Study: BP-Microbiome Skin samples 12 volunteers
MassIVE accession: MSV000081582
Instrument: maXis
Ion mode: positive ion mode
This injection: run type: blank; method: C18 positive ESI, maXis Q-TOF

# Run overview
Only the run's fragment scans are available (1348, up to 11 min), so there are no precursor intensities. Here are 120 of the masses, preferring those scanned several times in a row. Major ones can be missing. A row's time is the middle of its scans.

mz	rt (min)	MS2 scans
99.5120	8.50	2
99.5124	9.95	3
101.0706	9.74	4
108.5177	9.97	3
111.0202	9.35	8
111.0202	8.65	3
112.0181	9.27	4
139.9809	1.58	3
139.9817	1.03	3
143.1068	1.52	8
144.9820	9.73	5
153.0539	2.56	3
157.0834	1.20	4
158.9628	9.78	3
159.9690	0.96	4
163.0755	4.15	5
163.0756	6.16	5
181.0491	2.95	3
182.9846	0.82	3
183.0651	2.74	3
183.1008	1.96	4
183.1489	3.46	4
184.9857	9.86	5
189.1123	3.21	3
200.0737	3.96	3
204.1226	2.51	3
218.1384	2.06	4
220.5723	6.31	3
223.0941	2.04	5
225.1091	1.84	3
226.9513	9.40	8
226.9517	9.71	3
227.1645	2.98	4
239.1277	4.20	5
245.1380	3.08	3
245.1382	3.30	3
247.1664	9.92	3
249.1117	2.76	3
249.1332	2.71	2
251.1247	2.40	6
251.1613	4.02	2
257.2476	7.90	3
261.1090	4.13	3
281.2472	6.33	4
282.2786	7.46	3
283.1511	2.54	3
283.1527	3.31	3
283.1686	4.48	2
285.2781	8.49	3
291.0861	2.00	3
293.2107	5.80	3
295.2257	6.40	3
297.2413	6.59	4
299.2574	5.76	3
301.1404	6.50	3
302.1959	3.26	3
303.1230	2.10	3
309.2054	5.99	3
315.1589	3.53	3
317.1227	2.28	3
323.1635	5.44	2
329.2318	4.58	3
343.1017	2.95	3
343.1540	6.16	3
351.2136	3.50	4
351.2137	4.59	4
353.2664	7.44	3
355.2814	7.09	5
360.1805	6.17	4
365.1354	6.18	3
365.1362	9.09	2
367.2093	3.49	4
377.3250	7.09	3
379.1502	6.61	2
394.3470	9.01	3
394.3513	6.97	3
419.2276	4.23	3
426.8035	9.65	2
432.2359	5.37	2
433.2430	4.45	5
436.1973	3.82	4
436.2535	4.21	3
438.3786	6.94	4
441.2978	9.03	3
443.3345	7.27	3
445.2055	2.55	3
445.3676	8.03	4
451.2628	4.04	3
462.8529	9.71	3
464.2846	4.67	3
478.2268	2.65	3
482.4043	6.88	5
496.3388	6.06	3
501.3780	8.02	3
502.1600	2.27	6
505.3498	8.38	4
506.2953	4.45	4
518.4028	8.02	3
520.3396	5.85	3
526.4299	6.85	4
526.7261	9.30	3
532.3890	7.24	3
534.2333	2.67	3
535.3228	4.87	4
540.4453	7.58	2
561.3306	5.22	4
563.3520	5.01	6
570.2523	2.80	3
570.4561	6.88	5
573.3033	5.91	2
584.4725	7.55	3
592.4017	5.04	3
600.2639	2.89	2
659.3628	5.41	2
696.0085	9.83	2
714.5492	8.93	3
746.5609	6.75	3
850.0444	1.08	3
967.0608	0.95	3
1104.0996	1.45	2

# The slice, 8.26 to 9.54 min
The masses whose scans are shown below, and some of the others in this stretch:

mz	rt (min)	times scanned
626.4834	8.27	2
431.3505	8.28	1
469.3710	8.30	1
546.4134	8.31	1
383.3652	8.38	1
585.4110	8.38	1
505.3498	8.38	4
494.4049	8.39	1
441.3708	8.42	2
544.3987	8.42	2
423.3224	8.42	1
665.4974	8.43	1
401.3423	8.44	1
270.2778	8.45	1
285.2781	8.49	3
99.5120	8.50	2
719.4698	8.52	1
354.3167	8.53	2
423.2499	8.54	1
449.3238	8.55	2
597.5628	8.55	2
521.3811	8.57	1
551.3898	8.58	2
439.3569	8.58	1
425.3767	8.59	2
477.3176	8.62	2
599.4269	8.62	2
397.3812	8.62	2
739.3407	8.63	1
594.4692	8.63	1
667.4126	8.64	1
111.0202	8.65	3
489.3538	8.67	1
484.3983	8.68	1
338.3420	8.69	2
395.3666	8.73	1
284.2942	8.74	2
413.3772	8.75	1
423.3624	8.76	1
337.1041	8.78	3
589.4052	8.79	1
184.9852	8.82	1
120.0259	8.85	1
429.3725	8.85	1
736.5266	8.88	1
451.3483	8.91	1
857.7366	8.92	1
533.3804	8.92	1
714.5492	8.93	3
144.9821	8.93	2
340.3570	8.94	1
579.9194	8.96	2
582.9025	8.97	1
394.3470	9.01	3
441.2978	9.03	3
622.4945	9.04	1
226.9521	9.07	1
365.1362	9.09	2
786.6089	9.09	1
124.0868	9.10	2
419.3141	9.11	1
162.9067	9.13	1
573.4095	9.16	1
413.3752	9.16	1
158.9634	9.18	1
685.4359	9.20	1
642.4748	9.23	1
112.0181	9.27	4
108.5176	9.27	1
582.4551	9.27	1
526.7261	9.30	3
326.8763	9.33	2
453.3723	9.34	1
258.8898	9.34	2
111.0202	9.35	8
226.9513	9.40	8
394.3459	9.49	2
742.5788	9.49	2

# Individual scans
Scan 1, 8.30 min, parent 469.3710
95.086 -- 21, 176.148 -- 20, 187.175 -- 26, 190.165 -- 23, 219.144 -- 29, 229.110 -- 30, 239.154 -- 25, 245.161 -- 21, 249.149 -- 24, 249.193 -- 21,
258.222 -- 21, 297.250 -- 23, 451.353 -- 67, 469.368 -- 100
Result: Low-mass fragments fit 95.086 C7H11+.

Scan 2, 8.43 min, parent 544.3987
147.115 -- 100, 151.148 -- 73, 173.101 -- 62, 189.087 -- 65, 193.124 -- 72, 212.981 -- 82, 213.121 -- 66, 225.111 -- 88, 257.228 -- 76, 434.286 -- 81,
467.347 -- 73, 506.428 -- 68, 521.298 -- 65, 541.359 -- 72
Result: Best ion formula, uncertain: C33H54NO5+.

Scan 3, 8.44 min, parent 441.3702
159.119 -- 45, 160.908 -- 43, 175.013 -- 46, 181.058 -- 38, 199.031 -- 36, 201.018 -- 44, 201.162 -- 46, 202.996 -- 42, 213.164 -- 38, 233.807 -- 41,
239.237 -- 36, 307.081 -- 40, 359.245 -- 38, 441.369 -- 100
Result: Best ion formula, uncertain: C30H49O2+. This scan alone may not settle the call. Some main peaks are unassigned, so the spectrum may be mixed.

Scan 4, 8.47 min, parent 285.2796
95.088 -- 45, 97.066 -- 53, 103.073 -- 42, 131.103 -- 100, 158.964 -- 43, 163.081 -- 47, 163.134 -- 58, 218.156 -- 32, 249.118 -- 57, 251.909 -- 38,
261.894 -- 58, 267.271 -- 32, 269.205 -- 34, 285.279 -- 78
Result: Best ion formula, uncertain: C18H37O2+. This scan alone may not settle the call. Some main peaks are unassigned, so the spectrum may be mixed.

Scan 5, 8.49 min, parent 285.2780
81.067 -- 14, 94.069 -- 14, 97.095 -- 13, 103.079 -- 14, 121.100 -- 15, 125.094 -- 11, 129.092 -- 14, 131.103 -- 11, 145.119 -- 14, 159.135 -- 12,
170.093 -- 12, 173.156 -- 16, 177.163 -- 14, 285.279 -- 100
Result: Best ion formula, uncertain: C18H37O2+. This scan alone may not settle the call. Some main peaks are unassigned, so the spectrum may be mixed.

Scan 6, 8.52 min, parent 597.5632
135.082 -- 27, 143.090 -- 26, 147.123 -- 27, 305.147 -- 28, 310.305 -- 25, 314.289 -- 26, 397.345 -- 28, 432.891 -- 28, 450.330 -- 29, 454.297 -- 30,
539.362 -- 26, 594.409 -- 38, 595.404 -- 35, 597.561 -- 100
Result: Low-mass fragments fit 147.123 C5H15N4O+.

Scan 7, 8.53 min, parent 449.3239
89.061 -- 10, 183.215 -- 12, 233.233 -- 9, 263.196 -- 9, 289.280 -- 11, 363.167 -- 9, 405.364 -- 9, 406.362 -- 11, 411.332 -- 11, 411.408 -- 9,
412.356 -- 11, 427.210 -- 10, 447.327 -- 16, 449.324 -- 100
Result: Best ion formula, uncertain: C25H46NaO5+. This ion alone may not settle the call.

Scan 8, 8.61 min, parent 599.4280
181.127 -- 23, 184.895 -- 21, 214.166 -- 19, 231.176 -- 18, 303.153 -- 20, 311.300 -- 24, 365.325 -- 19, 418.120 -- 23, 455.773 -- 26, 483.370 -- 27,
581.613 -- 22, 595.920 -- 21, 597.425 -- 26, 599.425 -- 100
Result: Best ion formula, uncertain: C35H60NaO6+. This ion alone may not settle the call. Some main peaks are unassigned, so the spectrum may be mixed.

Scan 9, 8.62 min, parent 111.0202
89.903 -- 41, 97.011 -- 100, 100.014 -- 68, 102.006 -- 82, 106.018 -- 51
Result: Best ion formula, uncertain: C2H8O3P+. This scan alone may not settle the call.

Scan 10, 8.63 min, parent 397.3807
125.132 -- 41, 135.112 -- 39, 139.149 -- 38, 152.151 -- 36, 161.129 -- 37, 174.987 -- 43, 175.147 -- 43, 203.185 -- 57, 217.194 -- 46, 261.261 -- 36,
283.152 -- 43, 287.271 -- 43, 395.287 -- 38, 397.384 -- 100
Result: Best ion formula, uncertain: C29H49+. May be an in-source fragment. Some main peaks are unassigned, so the spectrum may be mixed.

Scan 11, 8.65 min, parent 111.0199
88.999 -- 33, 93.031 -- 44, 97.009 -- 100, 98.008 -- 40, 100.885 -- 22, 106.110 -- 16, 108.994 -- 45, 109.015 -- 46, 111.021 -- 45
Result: Best ion formula, uncertain: C2H8O3P+. This scan alone may not settle the call. Some main peaks are unassigned, so the spectrum may be mixed.

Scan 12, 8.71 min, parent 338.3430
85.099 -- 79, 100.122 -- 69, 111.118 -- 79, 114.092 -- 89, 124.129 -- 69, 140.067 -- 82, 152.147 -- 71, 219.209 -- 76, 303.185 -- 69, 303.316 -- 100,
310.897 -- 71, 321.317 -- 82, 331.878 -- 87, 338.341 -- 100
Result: Best ion formula, uncertain: C22H44NO+. This scan alone may not settle the call.

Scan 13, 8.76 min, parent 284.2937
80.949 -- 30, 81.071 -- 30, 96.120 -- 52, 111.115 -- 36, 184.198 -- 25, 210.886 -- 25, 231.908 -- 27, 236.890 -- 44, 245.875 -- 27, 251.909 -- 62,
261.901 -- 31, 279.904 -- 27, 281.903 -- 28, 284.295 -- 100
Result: Best ion formula, uncertain: C18H38NO+. This scan alone may not settle the call. Some main peaks are unassigned, so the spectrum may be mixed.

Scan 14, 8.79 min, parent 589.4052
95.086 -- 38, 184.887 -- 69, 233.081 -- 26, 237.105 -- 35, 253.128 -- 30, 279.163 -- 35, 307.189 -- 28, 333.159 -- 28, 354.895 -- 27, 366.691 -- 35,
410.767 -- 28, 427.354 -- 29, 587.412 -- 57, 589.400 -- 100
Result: Precursor loses C6H10O5 to 427.354. Low-mass fragments fit 95.086 C7H11+.

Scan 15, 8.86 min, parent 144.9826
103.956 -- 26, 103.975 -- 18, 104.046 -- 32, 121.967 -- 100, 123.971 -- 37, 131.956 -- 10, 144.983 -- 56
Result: Reads as inorganic or metal-containing ion. Confidence 0.80.

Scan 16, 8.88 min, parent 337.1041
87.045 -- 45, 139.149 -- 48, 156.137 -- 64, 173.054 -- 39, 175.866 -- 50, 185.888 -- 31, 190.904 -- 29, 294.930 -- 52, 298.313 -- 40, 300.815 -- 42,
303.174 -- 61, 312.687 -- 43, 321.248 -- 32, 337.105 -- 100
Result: Low-mass fragments fit 139.149 C10H19+, 87.045 C4H7O2+.

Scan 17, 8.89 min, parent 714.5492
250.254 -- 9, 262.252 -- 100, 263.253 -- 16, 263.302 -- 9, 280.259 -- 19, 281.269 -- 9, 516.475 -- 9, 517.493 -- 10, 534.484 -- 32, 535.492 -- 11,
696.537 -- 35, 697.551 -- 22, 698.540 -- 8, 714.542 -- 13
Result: Tentatively the lipid HexCer 34:2;O3 (C40H75NO9, [M+H]+). Confidence 0.56.
Fragment ions: 250.254: C17H32N+; 262.252: C18H32N+; 516.475: C34H62NO2+ loss of C6H14O7; 517.493: C35H65O2+ loss of C5H11NO7; 534.484: C34H64NO3+ loss of C6H12O6; 696.537: C40H74NO8+ loss of H2O; 714.542: C40H76NO9+ precursor

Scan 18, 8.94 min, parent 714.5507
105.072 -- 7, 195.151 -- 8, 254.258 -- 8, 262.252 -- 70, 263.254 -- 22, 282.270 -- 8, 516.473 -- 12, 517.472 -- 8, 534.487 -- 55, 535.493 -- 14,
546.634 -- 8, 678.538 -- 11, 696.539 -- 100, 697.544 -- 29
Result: Tentatively the lipid HexCer 34:2;O3 (C40H75NO9, [M+H]+). Confidence 0.57.
Fragment ions: 262.252: C18H32N+; 517.472: C38H61+; 534.487: C34H64NO3+ loss of C6H12O6; 696.539: C40H74NO8+ loss of H2O

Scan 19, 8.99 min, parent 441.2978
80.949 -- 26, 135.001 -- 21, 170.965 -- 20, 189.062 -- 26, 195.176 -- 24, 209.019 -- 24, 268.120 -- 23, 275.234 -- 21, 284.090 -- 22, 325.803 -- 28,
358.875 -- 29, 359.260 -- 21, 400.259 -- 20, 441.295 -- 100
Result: Ion formula C26H42NaO4+; adduct and structure open. This ion alone may not settle the call. Some main peaks are unassigned, so the spectrum may be mixed.

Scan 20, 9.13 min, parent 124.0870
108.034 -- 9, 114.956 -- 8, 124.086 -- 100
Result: Ion formula C6H10N3+; adduct and structure open. This scan alone may not settle the call.

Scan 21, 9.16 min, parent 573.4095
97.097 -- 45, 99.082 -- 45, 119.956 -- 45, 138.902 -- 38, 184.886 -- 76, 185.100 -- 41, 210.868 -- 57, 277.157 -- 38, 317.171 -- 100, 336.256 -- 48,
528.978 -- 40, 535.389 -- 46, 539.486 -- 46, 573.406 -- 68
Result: Low-mass fragments fit 99.082 C6H11O+.

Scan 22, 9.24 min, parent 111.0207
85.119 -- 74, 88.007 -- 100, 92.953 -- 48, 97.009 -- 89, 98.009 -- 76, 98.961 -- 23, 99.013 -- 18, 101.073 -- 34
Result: Best ion formula, uncertain: C2H8O3P+. Some main peaks are unassigned, so the spectrum may be mixed.

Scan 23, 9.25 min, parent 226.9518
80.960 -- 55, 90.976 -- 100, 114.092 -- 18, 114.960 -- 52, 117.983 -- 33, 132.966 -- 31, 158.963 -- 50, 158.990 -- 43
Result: Reads as salt cluster ion. This scan alone may not settle the call. Confidence 0.78.

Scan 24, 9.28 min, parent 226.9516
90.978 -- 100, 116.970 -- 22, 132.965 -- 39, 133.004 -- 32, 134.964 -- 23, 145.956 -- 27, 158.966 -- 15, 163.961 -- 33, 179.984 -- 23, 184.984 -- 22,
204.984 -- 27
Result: Reads as salt cluster ion. This scan alone may not settle the call. Confidence 0.78.

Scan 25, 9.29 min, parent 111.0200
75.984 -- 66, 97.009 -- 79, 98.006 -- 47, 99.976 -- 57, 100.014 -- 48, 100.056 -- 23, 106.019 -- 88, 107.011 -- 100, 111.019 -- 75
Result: Best ion formula, uncertain: C2H8O3P+. This scan alone may not settle the call.

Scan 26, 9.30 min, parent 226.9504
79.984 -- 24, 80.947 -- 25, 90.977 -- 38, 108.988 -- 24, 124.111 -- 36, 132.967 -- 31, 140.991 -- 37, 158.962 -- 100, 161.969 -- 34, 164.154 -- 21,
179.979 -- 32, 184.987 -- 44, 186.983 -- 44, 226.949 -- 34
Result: Reads as salt cluster ion. This scan alone may not settle the call. Confidence 0.78.

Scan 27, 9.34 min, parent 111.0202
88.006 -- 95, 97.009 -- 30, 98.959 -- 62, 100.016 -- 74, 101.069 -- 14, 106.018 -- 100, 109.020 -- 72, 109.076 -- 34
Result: Best ion formula, uncertain: C2H8O3P+. This scan alone may not settle the call. Some main peaks are unassigned, so the spectrum may be mixed.

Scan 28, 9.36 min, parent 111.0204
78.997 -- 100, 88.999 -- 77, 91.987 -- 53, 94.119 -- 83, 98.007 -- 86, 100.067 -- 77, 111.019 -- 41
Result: Best ion formula, uncertain: C2H8O3P+. This scan alone may not settle the call. Some main peaks are unassigned, so the spectrum may be mixed.

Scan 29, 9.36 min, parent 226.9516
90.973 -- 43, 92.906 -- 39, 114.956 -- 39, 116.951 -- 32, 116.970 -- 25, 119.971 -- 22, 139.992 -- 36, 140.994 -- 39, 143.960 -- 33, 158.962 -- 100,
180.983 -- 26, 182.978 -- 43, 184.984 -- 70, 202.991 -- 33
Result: Reads as salt cluster ion. This scan alone may not settle the call. Confidence 0.78.

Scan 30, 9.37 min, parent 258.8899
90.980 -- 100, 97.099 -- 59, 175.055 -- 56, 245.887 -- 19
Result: Reads as inorganic or metal-containing ion. This scan alone may not settle the call. Confidence 0.77.

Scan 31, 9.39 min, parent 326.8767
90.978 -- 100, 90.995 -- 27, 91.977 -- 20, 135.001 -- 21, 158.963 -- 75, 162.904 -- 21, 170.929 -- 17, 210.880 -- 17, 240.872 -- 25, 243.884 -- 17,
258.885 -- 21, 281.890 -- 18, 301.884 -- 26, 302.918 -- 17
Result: Probably not a sample metabolite as such: salt cluster ion, C2H4O4Cl2F3Na3K+. This scan alone may not settle the call. Confidence 0.94.

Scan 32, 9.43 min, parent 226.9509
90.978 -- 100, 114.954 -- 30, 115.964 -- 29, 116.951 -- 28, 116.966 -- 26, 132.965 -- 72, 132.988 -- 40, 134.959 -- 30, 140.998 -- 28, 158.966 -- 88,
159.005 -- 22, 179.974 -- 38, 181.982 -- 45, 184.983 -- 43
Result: Reads as salt cluster ion. This scan alone may not settle the call. Confidence 0.95.

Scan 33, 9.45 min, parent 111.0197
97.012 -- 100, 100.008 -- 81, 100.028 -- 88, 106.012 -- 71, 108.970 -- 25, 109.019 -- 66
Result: Best ion formula, uncertain: C2H8O3P+. This scan alone may not settle the call. Some main peaks are unassigned, so the spectrum may be mixed.

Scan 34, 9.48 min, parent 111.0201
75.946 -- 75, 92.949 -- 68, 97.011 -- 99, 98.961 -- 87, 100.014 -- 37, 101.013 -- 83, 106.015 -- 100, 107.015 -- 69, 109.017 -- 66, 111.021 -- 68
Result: Best ion formula, uncertain: C2H8O3P+. This scan alone may not settle the call. Some main peaks are unassigned, so the spectrum may be mixed.

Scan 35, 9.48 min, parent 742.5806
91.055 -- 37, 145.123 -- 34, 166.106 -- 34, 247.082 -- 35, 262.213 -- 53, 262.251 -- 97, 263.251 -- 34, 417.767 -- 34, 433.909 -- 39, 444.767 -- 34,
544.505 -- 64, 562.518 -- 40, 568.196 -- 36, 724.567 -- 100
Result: Tentatively the lipid HexCer 36:2;O3 (C42H79NO9, [M+H]+). Some main peaks are unassigned, so the spectrum may be mixed.

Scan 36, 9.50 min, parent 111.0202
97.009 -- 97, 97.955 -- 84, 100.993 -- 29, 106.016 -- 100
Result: Best ion formula, uncertain: C2H8O3P+. This scan alone may not settle the call. Some main peaks are unassigned, so the spectrum may be mixed.

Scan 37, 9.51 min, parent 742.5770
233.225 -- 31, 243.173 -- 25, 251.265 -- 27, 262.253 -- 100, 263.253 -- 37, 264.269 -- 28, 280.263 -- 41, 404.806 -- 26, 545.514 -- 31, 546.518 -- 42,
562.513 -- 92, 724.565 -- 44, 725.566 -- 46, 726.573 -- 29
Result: Best ion formula, uncertain: C42H81NO7P+. Confidence 0.54.
Fragment ions: 233.225: C17H29+; 243.173: C17H23O+; 262.253: C18H32N+; 264.269: C18H34N+; 280.263: C18H34NO+; 724.565: C42H79NO6P+ loss of H2O

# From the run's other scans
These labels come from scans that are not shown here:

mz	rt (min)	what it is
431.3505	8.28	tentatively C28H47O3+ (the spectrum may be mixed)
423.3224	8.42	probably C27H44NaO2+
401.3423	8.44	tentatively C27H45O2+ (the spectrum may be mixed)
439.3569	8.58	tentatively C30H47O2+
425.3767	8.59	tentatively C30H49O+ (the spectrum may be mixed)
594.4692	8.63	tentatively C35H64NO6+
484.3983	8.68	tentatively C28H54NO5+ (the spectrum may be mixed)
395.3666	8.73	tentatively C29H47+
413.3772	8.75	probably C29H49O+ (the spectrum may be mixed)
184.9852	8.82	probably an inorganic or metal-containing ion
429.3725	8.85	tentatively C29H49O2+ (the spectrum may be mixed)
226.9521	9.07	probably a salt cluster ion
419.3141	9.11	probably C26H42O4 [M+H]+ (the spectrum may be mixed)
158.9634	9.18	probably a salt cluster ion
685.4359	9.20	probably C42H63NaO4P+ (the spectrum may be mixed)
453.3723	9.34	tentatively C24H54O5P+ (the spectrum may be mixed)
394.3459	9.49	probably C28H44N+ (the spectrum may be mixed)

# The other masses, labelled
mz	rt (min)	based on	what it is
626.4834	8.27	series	likely an ethoxylated polymer, in a series with steps of C2H4O
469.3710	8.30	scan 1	no label
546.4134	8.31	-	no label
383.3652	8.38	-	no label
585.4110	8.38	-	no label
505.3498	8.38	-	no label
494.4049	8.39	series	likely an ethoxylated polymer, in a series with steps of C2H4O
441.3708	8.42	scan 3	tentatively C30H49O2+ (the spectrum may be mixed)
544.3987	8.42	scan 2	tentatively C33H54NO5+
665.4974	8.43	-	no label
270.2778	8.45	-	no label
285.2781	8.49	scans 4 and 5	tentatively C18H37O2+ (the spectrum may be mixed)
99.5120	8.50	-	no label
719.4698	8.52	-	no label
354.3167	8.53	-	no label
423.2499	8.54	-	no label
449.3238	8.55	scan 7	tentatively C25H46NaO5+
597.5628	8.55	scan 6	no label
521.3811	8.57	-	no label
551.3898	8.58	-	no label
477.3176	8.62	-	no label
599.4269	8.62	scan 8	tentatively C35H60NaO6+ (the spectrum may be mixed)
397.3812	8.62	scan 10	tentatively C29H49+ (the spectrum may be mixed)
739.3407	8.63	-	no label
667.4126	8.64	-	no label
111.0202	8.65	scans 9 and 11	tentatively C2H8O3P+
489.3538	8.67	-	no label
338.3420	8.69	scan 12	tentatively C22H44NO+
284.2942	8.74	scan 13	tentatively C18H38NO+ (the spectrum may be mixed)
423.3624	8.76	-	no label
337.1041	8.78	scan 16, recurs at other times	no label (perhaps background, or a peak's tail)
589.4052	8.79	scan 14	no label
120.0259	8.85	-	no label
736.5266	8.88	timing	probably [M+Na]+ of the molecule that gives 714.5492 (tentatively HexCer 34:2;O3)
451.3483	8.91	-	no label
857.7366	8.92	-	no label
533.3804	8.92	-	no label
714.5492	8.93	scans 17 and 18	tentatively HexCer 34:2;O3, C40H75NO9 [M+H]+
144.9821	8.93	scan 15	probably an inorganic or metal-containing ion
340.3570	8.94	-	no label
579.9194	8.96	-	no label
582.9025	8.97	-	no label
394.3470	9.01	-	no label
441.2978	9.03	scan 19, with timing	probably [M+Na]+ of the molecule that gives 419.3141 (C26H42O4)
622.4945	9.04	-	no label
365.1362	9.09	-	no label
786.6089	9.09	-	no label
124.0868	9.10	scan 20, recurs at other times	probably C6H10N3+ (perhaps background, or a peak's tail)
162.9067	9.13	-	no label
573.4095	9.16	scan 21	no label
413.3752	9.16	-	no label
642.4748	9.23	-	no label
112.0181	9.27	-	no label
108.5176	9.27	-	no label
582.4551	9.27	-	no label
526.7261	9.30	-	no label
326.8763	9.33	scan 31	probably a salt cluster ion
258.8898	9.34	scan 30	probably an inorganic or metal-containing ion
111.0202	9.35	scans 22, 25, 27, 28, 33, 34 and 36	tentatively C2H8O3P+ (the spectrum may be mixed)
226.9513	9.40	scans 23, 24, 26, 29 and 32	probably a salt cluster ion
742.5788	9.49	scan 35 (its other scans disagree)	tentatively HexCer 36:2;O3, C42H79NO9 [M+H]+ (the spectrum may be mixed)

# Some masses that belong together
- At 8.93 min, 2 masses probably come from one molecule, tentatively HexCer 34:2;O3 (C40H75NO9): 714.5492 [M+H]+ and 736.5266 [M+Na]+.
- At 9.11 min, 2 masses probably come from one molecule, C26H42O4: 419.3141 [M+H]+ and 441.2978 [M+Na]+.